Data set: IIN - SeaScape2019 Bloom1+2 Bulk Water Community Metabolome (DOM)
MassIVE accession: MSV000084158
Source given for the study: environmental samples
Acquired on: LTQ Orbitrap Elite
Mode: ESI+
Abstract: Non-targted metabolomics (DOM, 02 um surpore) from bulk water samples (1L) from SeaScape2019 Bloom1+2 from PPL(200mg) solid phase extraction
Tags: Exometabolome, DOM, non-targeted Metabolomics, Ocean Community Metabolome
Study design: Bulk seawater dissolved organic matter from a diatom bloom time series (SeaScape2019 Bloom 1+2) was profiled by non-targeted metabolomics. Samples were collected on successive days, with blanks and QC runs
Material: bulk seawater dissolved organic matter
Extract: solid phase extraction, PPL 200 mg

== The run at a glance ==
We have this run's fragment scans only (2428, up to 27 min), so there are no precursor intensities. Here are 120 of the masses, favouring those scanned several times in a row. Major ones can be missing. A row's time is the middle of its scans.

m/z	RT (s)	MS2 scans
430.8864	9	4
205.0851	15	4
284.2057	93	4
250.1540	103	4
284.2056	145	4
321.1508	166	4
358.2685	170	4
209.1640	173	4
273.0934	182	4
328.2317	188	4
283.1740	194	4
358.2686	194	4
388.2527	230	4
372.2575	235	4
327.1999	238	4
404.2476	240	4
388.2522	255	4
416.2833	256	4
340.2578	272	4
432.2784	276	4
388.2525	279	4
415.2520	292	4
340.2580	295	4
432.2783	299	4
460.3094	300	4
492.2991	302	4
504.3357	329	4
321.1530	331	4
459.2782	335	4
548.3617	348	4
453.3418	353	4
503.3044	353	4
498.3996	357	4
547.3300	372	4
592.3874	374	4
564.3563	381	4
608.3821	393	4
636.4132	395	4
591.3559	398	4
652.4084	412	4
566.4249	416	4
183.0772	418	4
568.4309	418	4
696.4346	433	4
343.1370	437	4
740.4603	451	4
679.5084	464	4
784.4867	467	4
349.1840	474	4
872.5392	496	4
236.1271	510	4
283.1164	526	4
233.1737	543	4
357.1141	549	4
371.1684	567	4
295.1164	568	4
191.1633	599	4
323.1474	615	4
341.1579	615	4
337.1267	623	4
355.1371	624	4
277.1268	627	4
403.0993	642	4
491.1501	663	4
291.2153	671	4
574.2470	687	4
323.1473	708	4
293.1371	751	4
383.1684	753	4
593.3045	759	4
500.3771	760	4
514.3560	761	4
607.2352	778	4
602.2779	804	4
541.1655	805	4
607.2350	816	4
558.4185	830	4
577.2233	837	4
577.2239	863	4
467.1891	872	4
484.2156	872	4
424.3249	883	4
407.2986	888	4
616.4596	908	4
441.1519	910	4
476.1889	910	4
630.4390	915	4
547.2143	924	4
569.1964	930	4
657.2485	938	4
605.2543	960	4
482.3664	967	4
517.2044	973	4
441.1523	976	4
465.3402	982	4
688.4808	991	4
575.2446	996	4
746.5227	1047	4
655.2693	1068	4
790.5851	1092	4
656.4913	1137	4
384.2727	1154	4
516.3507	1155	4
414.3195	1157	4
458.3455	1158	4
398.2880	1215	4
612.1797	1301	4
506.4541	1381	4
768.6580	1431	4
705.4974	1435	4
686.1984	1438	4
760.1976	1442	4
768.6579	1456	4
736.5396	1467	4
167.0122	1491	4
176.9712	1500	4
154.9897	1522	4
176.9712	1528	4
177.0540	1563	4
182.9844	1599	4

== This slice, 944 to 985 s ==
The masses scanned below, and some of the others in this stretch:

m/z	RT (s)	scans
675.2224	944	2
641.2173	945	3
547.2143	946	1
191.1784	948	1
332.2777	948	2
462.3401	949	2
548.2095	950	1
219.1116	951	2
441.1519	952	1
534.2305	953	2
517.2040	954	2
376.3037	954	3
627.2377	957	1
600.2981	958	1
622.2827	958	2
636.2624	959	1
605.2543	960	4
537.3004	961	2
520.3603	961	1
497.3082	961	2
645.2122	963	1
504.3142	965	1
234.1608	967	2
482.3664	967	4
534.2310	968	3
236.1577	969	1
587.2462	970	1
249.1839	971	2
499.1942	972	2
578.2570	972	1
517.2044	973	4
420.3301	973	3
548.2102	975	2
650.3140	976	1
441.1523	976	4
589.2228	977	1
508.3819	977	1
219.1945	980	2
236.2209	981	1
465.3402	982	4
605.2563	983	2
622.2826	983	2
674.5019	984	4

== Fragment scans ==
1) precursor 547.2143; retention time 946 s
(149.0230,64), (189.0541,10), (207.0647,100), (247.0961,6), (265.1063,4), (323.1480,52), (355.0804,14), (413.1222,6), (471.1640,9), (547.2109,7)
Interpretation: Tentative composition C28H35O11+.
Peak formulas, by exact mass:
547.2109 = C28H35O11+ (precursor)
471.1640 = C25H27O9+ loss of C3H8O2
413.1222 = C22H21O8+ loss of C6H14O3
355.0804 = C19H15O7+ loss of C9H20O4
323.1480 = C17H23O6+
265.1063 = C14H17O5+
247.0961 = C14H15O4+
207.0647 = C11H11O4+
189.0541 = C11H9O3+
149.0230 = C8H5O3+

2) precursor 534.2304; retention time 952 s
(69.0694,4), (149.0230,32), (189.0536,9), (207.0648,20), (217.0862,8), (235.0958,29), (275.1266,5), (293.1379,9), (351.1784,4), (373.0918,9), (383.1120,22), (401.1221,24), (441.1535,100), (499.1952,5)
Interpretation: Ion C27H36NO10+, likely [M+NH4]+ of C27H32O10; structure open.
Peak formulas, by exact mass:
499.1952 = C27H31O9+ loss of H2O + NH3
441.1535 = C24H25O8+
401.1221 = C21H21O8+ loss of C6H15NO2
373.0918 = C19H17O8+ loss of C8H19NO2
351.1784 = C19H27O6+ loss of C8H9NO4
293.1379 = C16H21O5+
275.1266 = C16H19O4+
235.0958 = C13H15O4+
217.0862 = C13H13O3+
207.0648 = C11H11O4+
189.0536 = C11H9O3+
149.0230 = C8H5O3+

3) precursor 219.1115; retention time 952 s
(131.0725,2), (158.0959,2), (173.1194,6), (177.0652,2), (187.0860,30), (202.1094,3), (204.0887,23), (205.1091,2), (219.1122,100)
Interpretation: Ion C12H15N2O2+, likely [M+H]+ of C12H14N2O2; structure open.
Ranked candidates for C12H14N2O2 [M+H]+:
2,2,4-trimethyl-6-nitro-1H-quinoline, CC1=CC(C)(C)Nc2ccc([N+](=O)[O-])cc21, p=0.31
2,2,4-trimethyl-7-nitro-1H-quinoline, CC1=CC(C)(C)Nc2cc([N+](=O)[O-])ccc21, p=0.21
1,3,3-trimethyl-2-methylidene-5-nitroindole, C=C1N(C)c2ccc([N+](=O)[O-])cc2C1(C)C, p=0.06
something else, p=0.42
Peak formulas, by exact mass:
219.1122 = C12H15N2O2+ (precursor)
204.0887 = C11H12N2O2+•
187.0860 = C11H11N2O+ loss of CH4O
177.0652 = C9H9N2O2+ loss of C3H6
158.0959 = C11H12N+ loss of CH3NO2

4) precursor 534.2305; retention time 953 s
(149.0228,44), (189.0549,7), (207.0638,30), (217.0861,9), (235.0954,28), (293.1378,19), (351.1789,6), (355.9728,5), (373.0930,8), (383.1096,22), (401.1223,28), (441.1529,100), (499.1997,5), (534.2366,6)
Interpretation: Ion C27H36NO10+, likely [M+NH4]+ of C27H32O10; structure open.
Peak formulas, by exact mass:
534.2366 = C27H36NO10+ (precursor)
441.1529 = C24H25O8+
401.1223 = C21H21O8+ loss of C6H15NO2
351.1789 = C19H27O6+ loss of C8H9NO4
293.1378 = C16H21O5+
235.0954 = C13H15O4+
217.0861 = C13H13O3+
207.0638 = C11H11O4+
189.0549 = C11H9O3+
149.0228 = C8H5O3+

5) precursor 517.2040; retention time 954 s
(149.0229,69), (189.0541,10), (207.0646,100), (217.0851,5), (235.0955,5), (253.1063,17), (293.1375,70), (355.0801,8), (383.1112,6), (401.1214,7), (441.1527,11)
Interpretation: Comes out with scan 2, and together they fit one molecule, C27H32O10, as [M+NH4]+ there and [M+H]+ here. That would make the ion C27H33O10+.
Peak formulas, by exact mass:
441.1527 = C24H25O8+ loss of C3H8O2
401.1214 = C21H21O8+ loss of C6H12O2
383.1112 = C21H19O7+ loss of C6H14O3
355.0801 = C19H15O7+ loss of C8H18O3
293.1375 = C16H21O5+
253.1063 = C13H17O5+
235.0955 = C13H15O4+
217.0851 = C13H13O3+
207.0646 = C11H11O4+
189.0541 = C11H9O3+
149.0229 = C8H5O3+

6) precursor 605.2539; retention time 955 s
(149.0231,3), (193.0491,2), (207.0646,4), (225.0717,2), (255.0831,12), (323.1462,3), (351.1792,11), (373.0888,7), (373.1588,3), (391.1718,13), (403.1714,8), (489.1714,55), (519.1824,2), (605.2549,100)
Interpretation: Ion C29H42NaO12+, likely [M+Na]+ of C29H42O12; structure open.
Peak formulas, by exact mass:
605.2549 = C29H42NaO12+ (precursor)
489.1714 = C23H30NaO10+ loss of C6H12O2
403.1714 = C20H28NaO7+
391.1718 = C19H28NaO7+
373.0888 = C17H18NaO8+
351.1792 = C19H27O6+
323.1462 = C15H24NaO6+
255.0831 = C10H16NaO6+
207.0646 = C11H11O4+
149.0231 = C8H5O3+

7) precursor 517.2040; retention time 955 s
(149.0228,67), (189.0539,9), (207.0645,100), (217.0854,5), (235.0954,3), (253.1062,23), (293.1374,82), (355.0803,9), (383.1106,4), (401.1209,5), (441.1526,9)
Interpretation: Appears at about the same time as scan 2, and the two masses fit one molecule, C27H32O10, as [M+NH4]+ there and [M+H]+ here. The ion is then C27H33O10+.
Peak formulas, by exact mass:
441.1526 = C24H25O8+ loss of C3H8O2
401.1209 = C21H21O8+ loss of C6H12O2
383.1106 = C21H19O7+ loss of C6H14O3
355.0803 = C19H15O7+ loss of C8H18O3
293.1374 = C16H21O5+
253.1062 = C13H17O5+
217.0854 = C13H13O3+
207.0645 = C11H11O4+
189.0539 = C11H9O3+
149.0228 = C8H5O3+

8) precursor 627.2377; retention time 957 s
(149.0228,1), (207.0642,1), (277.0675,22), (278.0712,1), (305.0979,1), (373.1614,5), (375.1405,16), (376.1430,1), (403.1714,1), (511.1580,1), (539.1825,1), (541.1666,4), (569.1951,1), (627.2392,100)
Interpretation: Appears at about the same time as scan 6, and the two masses fit one molecule, C29H42O12, as [M+Na]+ there and [M+2Na-H]+ here. Going by this scan only: Ion C31H40NaO12+, likely [M+Na]+ of C31H40O12; structure open.
Peak formulas, by exact mass:
627.2392 = C31H40NaO12+ (precursor)
541.1666 = C26H30NaO11+ loss of C5H10O
511.1580 = C25H28NaO10+ loss of C6H12O2
403.1714 = C20H28NaO7+
375.1405 = C18H24NaO7+
373.1614 = C19H26NaO6+
305.0979 = C14H18NaO6+
277.0675 = C12H14NaO6+

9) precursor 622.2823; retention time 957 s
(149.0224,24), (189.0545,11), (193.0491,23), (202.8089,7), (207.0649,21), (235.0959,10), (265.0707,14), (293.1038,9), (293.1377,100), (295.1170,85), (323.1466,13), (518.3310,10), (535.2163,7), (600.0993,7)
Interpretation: Ion C31H44NO12+, likely [M+NH4]+ of C31H40O12; structure open. Likely class: Carboxylic acids and derivatives.
Peak formulas, by exact mass:
535.2163 = C27H35O11+ loss of C4H9NO
295.1170 = C15H19O6+
293.1377 = C16H21O5+
265.0707 = C13H13O6+
235.0959 = C13H15O4+
207.0649 = C11H11O4+
193.0491 = C10H9O4+
189.0545 = C11H9O3+
149.0224 = C8H5O3+

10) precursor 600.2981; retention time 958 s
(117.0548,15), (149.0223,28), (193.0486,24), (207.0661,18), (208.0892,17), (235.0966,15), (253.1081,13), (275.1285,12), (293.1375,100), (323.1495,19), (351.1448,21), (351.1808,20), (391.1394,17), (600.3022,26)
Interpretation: Appears at about the same time as scan 6, and the two masses fit one molecule, C29H42O12, as [M+Na]+ there and [M+NH4]+ here. So this ion is probably C29H46NO12+.
Peak formulas, by exact mass:
600.3022 = C29H46NO12+ (precursor)
293.1375 = C16H21O5+
253.1081 = C16H15NO2+•
235.0966 = C13H15O4+
193.0486 = C10H9O4+
149.0223 = C8H5O3+
117.0548 = C5H9O3+

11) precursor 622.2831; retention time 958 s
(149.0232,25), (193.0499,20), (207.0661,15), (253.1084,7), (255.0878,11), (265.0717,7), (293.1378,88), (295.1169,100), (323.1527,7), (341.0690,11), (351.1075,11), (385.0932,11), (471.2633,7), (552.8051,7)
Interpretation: Ion C31H44NO12+, likely [M+NH4]+ of C31H40O12; structure open. Likely class: Carboxylic acids and derivatives.
Peak formulas, by exact mass:
351.1075 = C17H19O8+
295.1169 = C15H19O6+
293.1378 = C16H21O5+
255.0878 = C15H13NO3+•
193.0499 = C10H9O4+
149.0232 = C8H5O3+

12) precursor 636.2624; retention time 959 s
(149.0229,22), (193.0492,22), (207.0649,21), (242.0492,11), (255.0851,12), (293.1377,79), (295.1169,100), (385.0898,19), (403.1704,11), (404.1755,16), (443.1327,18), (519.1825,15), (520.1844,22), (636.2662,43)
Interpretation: Ion C31H42NO13+, likely [M+NH4]+ of C31H38O13; structure open. A better scan would help confirm this.
Peak formulas, by exact mass:
636.2662 = C31H42NO13+ (precursor)
443.1327 = C23H23O9+ loss of C8H19NO4
404.1755 = C14H30NO12+
385.0898 = C20H17O8+
295.1169 = C15H19O6+
293.1377 = C16H21O5+
255.0851 = C12H15O6+
242.0492 = C6H12NO9+
207.0649 = C11H11O4+
193.0492 = C10H9O4+
149.0229 = C8H5O3+

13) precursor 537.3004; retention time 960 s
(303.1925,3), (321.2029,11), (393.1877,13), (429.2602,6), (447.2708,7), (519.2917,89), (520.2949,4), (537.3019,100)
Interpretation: Ion C27H46NaO9+, likely [M+Na]+ of C27H46O9; structure open.
Peak formulas, by exact mass:
537.3019 = C27H46NaO9+ (precursor)
519.2917 = C27H44NaO8+ loss of H2O
447.2708 = C24H40NaO6+ loss of C3H6O3
429.2602 = C24H38NaO5+ loss of C3H8O4
393.1877 = C19H30NaO7+ loss of C8H16O2
321.2029 = C17H30NaO4+

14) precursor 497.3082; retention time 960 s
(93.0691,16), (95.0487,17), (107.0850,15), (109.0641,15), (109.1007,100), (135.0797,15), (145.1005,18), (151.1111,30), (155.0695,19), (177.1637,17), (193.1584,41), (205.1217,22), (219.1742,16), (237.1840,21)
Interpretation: The ion is C27H45O8+.
Peak formulas, by exact mass:
237.1840 = C15H25O2+
219.1742 = C15H23O+
205.1217 = C13H17O2+
193.1584 = C13H21O+
177.1637 = C13H21+
155.0695 = C8H11O3+
151.1111 = C10H15O+
145.1005 = C11H13+
135.0797 = C9H11O+
109.1007 = C8H13+
109.0641 = C7H9O+
107.0850 = C8H11+
95.0487 = C6H7O+
93.0691 = C7H9+

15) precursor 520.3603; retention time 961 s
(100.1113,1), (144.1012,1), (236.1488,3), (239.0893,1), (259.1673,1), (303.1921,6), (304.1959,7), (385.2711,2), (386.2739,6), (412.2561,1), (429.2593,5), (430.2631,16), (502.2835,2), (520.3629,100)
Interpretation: [M+H]+ of LDGTS 20:5, C30H49NO6 (rule-based lipid annotation). Double-bond position and branching are not determined.
Peak formulas, by exact mass:
520.3629 = C30H50NO6+ (precursor)
236.1488 = C10H22NO5+
144.1012 = C7H14NO2+
100.1113 = C6H14N+

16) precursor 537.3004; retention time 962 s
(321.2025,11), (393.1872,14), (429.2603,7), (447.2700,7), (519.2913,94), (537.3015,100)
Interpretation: Ion C27H46NaO9+, likely [M+Na]+ of C27H46O9; structure open.
Peak formulas, by exact mass:
537.3015 = C27H46NaO9+ (precursor)
519.2913 = C27H44NaO8+ loss of H2O
447.2700 = C24H40NaO6+ loss of C3H6O3
429.2603 = C24H38NaO5+ loss of C3H8O4
393.1872 = C19H30NaO7+ loss of C8H16O2
321.2025 = C17H30NaO4+

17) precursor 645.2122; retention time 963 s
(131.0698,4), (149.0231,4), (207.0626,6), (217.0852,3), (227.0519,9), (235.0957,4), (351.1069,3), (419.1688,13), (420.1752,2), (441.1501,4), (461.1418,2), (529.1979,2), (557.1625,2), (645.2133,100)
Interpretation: Ion C30H38NaO14+, likely [M+Na]+ of C30H38O14; structure open.
Peak formulas, by exact mass:
645.2133 = C30H38NaO14+ (precursor)
441.1501 = C22H26NaO8+
419.1688 = C22H27O8+
351.1069 = C17H19O8+
235.0957 = C13H15O4+
227.0519 = C8H12NaO6+
217.0852 = C13H13O3+
207.0626 = C9H12NaO4+
149.0231 = C8H5O3+
131.0698 = C6H11O3+

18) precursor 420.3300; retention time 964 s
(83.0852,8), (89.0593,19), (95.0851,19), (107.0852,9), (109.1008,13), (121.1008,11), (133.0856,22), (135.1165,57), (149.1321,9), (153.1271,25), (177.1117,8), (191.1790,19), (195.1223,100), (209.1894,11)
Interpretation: Ion C22H46NO6+, likely [M+NH4]+ of C22H42O6; structure open.
Peak formulas, by exact mass:
209.1894 = C14H25O+
195.1223 = C8H19O5+
191.1790 = C14H23+
153.1271 = C10H17O+
149.1321 = C11H17+
135.1165 = C10H15+
121.1008 = C9H13+
109.1008 = C8H13+
107.0852 = C8H11+
95.0851 = C7H11+
83.0852 = C6H11+

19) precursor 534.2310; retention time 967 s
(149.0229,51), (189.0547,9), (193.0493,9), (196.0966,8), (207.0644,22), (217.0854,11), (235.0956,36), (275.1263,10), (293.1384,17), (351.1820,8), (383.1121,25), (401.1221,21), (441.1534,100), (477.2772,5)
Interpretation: Ion C27H36NO10+, likely [M+NH4]+ of C27H32O10; structure open.
Peak formulas, by exact mass:
441.1534 = C24H25O8+
401.1221 = C21H21O8+ loss of C6H15NO2
293.1384 = C16H21O5+
275.1263 = C16H19O4+
235.0956 = C13H15O4+
217.0854 = C13H13O3+
207.0644 = C11H11O4+
196.0966 = C10H14NO3+
193.0493 = C10H9O4+
189.0547 = C11H9O3+
149.0229 = C8H5O3+

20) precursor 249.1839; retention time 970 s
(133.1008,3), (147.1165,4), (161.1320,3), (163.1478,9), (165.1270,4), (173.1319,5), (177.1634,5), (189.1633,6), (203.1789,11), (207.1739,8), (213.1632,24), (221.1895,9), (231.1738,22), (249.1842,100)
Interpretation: Ion C16H25O2+, likely [M+H]+ of C16H24O2; structure open.
Peak formulas, by exact mass:
249.1842 = C16H25O2+ (precursor)
231.1738 = C16H23O+ loss of H2O
221.1895 = C15H25O+ loss of CO
213.1632 = C16H21+ loss of 2 H2O
207.1739 = C14H23O+ loss of C2H2O
203.1789 = C15H23+ loss of CH2O2
189.1633 = C14H21+ loss of C2H4O2
177.1634 = C13H21+ loss of C3H4O2
173.1319 = C13H17+ loss of C3H8O2
165.1270 = C11H17O+ loss of C5H8O
163.1478 = C12H19+ loss of C4H6O2
161.1320 = C12H17+ loss of C4H8O2
147.1165 = C11H15+ loss of C5H10O2
133.1008 = C10H13+ loss of C6H12O2

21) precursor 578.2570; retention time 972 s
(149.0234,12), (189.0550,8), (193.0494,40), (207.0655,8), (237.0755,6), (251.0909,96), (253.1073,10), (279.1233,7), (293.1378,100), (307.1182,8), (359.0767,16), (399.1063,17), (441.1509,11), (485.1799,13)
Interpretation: Ion C29H40NO11+, likely [M+NH4]+ of C29H36O11; structure open.
Peak formulas, by exact mass:
485.1799 = C26H29O9+
293.1378 = C16H21O5+
253.1073 = C13H17O5+
251.0909 = C13H15O5+
237.0755 = C12H13O5+
207.0655 = C11H11O4+
193.0494 = C10H9O4+
189.0550 = C11H9O3+
149.0234 = C8H5O3+

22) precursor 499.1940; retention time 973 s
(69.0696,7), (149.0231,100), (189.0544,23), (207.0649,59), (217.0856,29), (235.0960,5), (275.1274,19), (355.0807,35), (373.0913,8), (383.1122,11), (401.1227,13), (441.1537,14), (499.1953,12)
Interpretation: Tentative composition C27H31O9+.
Peak formulas, by exact mass:
499.1953 = C27H31O9+ (precursor)
441.1537 = C24H25O8+ loss of C3H6O
401.1227 = C21H21O8+ loss of C6H10O
383.1122 = C21H19O7+ loss of C6H12O2
373.0913 = C19H17O8+ loss of C8H14O
355.0807 = C19H15O7+ loss of C8H16O2
275.1274 = C16H19O4+
235.0960 = C13H15O4+
217.0856 = C13H13O3+
207.0649 = C11H11O4+
189.0544 = C11H9O3+
149.0231 = C8H5O3+
69.0696 = C5H9+

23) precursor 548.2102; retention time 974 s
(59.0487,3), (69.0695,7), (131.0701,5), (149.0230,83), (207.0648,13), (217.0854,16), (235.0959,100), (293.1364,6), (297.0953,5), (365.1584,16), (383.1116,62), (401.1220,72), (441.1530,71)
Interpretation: Ion C27H34NO11+, likely [M+NH4]+ of C27H30O11; structure open.
Peak formulas, by exact mass:
441.1530 = C24H25O8+ loss of C3H9NO3
401.1220 = C21H21O8+ loss of C6H13NO3
383.1116 = C21H19O7+ loss of C6H15NO4
365.1584 = C19H25O7+ loss of C8H9NO4
297.0953 = C14H17O7+
235.0959 = C13H15O4+
217.0854 = C13H13O3+
207.0648 = C11H11O4+
149.0230 = C8H5O3+
131.0701 = C6H11O3+
69.0695 = C5H9+

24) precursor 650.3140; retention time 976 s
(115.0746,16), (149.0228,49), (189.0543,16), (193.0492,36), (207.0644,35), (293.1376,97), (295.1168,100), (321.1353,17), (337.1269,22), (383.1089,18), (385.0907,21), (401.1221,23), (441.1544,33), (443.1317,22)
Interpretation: Fragments with one fitting formula: 115.0746 C6H11O2+.

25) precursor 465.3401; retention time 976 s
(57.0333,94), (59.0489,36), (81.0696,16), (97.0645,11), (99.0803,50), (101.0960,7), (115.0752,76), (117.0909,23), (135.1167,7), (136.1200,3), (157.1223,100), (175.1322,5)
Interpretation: The ion is C24H49O8+. Likely class: Organooxygen compounds.
Peak formulas, by exact mass:
175.1322 = C9H19O3+
157.1223 = C9H17O2+
135.1167 = C10H15+
117.0909 = C6H13O2+
115.0752 = C6H11O2+
101.0960 = C6H13O+
99.0803 = C6H11O+
97.0645 = C6H9O+
81.0696 = C6H9+
59.0489 = C3H7O+
57.0333 = C3H5O+

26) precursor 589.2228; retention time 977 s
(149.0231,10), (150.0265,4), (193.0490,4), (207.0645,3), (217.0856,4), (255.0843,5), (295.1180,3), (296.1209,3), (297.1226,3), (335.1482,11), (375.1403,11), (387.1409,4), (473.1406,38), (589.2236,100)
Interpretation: Ion C28H38NaO12+, likely [M+Na]+ of C28H38O12; structure open.
Peak formulas, by exact mass:
589.2236 = C28H38NaO12+ (precursor)
473.1406 = C22H26NaO10+ loss of C6H12O2
387.1409 = C19H24NaO7+
375.1403 = C18H24NaO7+
335.1482 = C18H23O6+
217.0856 = C13H13O3+
207.0645 = C11H11O4+
193.0490 = C10H9O4+
149.0231 = C8H5O3+

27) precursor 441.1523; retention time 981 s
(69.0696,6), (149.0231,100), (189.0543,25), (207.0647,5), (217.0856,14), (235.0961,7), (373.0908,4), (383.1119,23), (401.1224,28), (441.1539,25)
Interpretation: The ion is C24H25O8+. Likely class: Benzene and substituted derivatives.
Peak formulas, by exact mass:
441.1539 = C24H25O8+ (precursor)
401.1224 = C21H21O8+ loss of C3H4
383.1119 = C21H19O7+ loss of C3H6O
373.0908 = C19H17O8+ loss of C5H8
235.0961 = C13H15O4+
217.0856 = C13H13O3+
207.0647 = C11H11O4+
189.0543 = C11H9O3+
149.0231 = C8H5O3+
69.0696 = C5H9+

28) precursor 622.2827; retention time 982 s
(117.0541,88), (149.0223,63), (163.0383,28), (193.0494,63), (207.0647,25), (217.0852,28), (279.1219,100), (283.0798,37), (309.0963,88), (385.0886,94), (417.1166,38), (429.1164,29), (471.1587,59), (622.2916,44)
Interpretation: Ion C31H44NO12+, likely [M+NH4]+ of C31H40O12; structure open.
Peak formulas, by exact mass:
622.2916 = C31H44NO12+ (precursor)
417.1166 = C21H21O9+
309.0963 = C15H17O7+
283.0798 = C13H15O7+
279.1219 = C15H19O5+
217.0852 = C13H13O3+
207.0647 = C11H11O4+
193.0494 = C10H9O4+
163.0383 = C9H7O3+
149.0223 = C8H5O3+
117.0541 = C5H9O3+

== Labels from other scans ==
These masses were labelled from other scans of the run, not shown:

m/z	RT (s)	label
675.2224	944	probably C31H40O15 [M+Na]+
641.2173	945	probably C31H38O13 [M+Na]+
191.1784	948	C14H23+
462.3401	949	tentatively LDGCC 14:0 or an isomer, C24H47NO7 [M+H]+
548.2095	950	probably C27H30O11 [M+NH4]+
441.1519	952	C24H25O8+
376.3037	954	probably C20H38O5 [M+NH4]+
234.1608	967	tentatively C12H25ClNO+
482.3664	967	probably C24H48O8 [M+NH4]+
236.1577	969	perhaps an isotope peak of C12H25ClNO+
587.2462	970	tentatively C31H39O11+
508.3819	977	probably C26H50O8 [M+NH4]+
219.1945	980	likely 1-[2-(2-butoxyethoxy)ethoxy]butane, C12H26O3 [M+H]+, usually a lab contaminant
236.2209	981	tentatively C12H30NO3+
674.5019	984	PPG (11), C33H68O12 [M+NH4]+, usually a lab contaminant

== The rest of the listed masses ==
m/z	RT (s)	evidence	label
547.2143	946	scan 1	tentatively C28H35O11+
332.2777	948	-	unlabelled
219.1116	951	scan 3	probably C12H14N2O2 [M+H]+
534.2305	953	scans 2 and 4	probably C27H32O10 [M+NH4]+
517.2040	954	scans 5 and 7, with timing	probably [M+H]+ of the molecule that gives 534.2305 (C27H32O10)
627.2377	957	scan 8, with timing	probably C31H40O12 [M+Na]+, though it may just be [M+2Na-H]+ of the molecule that gives 605.2543 (C29H42O12)
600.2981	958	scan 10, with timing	probably [M+NH4]+ of the molecule that gives 605.2543 (C29H42O12)
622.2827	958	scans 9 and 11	probably C31H40O12 [M+NH4]+
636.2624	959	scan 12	probably C31H38O13 [M+NH4]+
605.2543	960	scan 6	probably C29H42O12 [M+Na]+
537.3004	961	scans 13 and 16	probably C27H46O9 [M+Na]+
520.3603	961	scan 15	LDGTS 20:5, C30H49NO6 [M+H]+
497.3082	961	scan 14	C27H45O8+
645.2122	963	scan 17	probably C30H38O14 [M+Na]+
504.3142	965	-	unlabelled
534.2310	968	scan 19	probably C27H32O10 [M+NH4]+
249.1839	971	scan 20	probably C16H24O2 [M+H]+
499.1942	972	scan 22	tentatively C27H31O9+
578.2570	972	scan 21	probably C29H36O11 [M+NH4]+
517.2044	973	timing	probably [M+H]+ of the molecule that gives 534.2310 (C27H32O10)
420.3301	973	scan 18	probably C22H42O6 [M+NH4]+
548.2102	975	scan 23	probably C27H30O11 [M+NH4]+
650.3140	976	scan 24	unlabelled
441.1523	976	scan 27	C24H25O8+
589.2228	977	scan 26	probably C28H38O12 [M+Na]+
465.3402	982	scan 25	C24H49O8+
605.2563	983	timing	probably [M+H]+ of the molecule that gives 622.2826 (C31H40O12)
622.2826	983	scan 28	probably C31H40O12 [M+NH4]+

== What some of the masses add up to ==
- At 953 s, 2 masses probably come from one molecule, C27H32O10: 534.2305 [M+NH4]+ and 517.2040 [M+H]+.
- At 960 s, 2 masses probably come from one molecule, C29H42O12: 605.2543 [M+Na]+ and 600.2981 [M+NH4]+.
- At 968 s, 2 masses probably come from one molecule, C27H32O10: 534.2310 [M+NH4]+ and 517.2044 [M+H]+.
- At 983 s, 2 masses probably come from one molecule, C31H40O12: 622.2826 [M+NH4]+ and 605.2563 [M+H]+.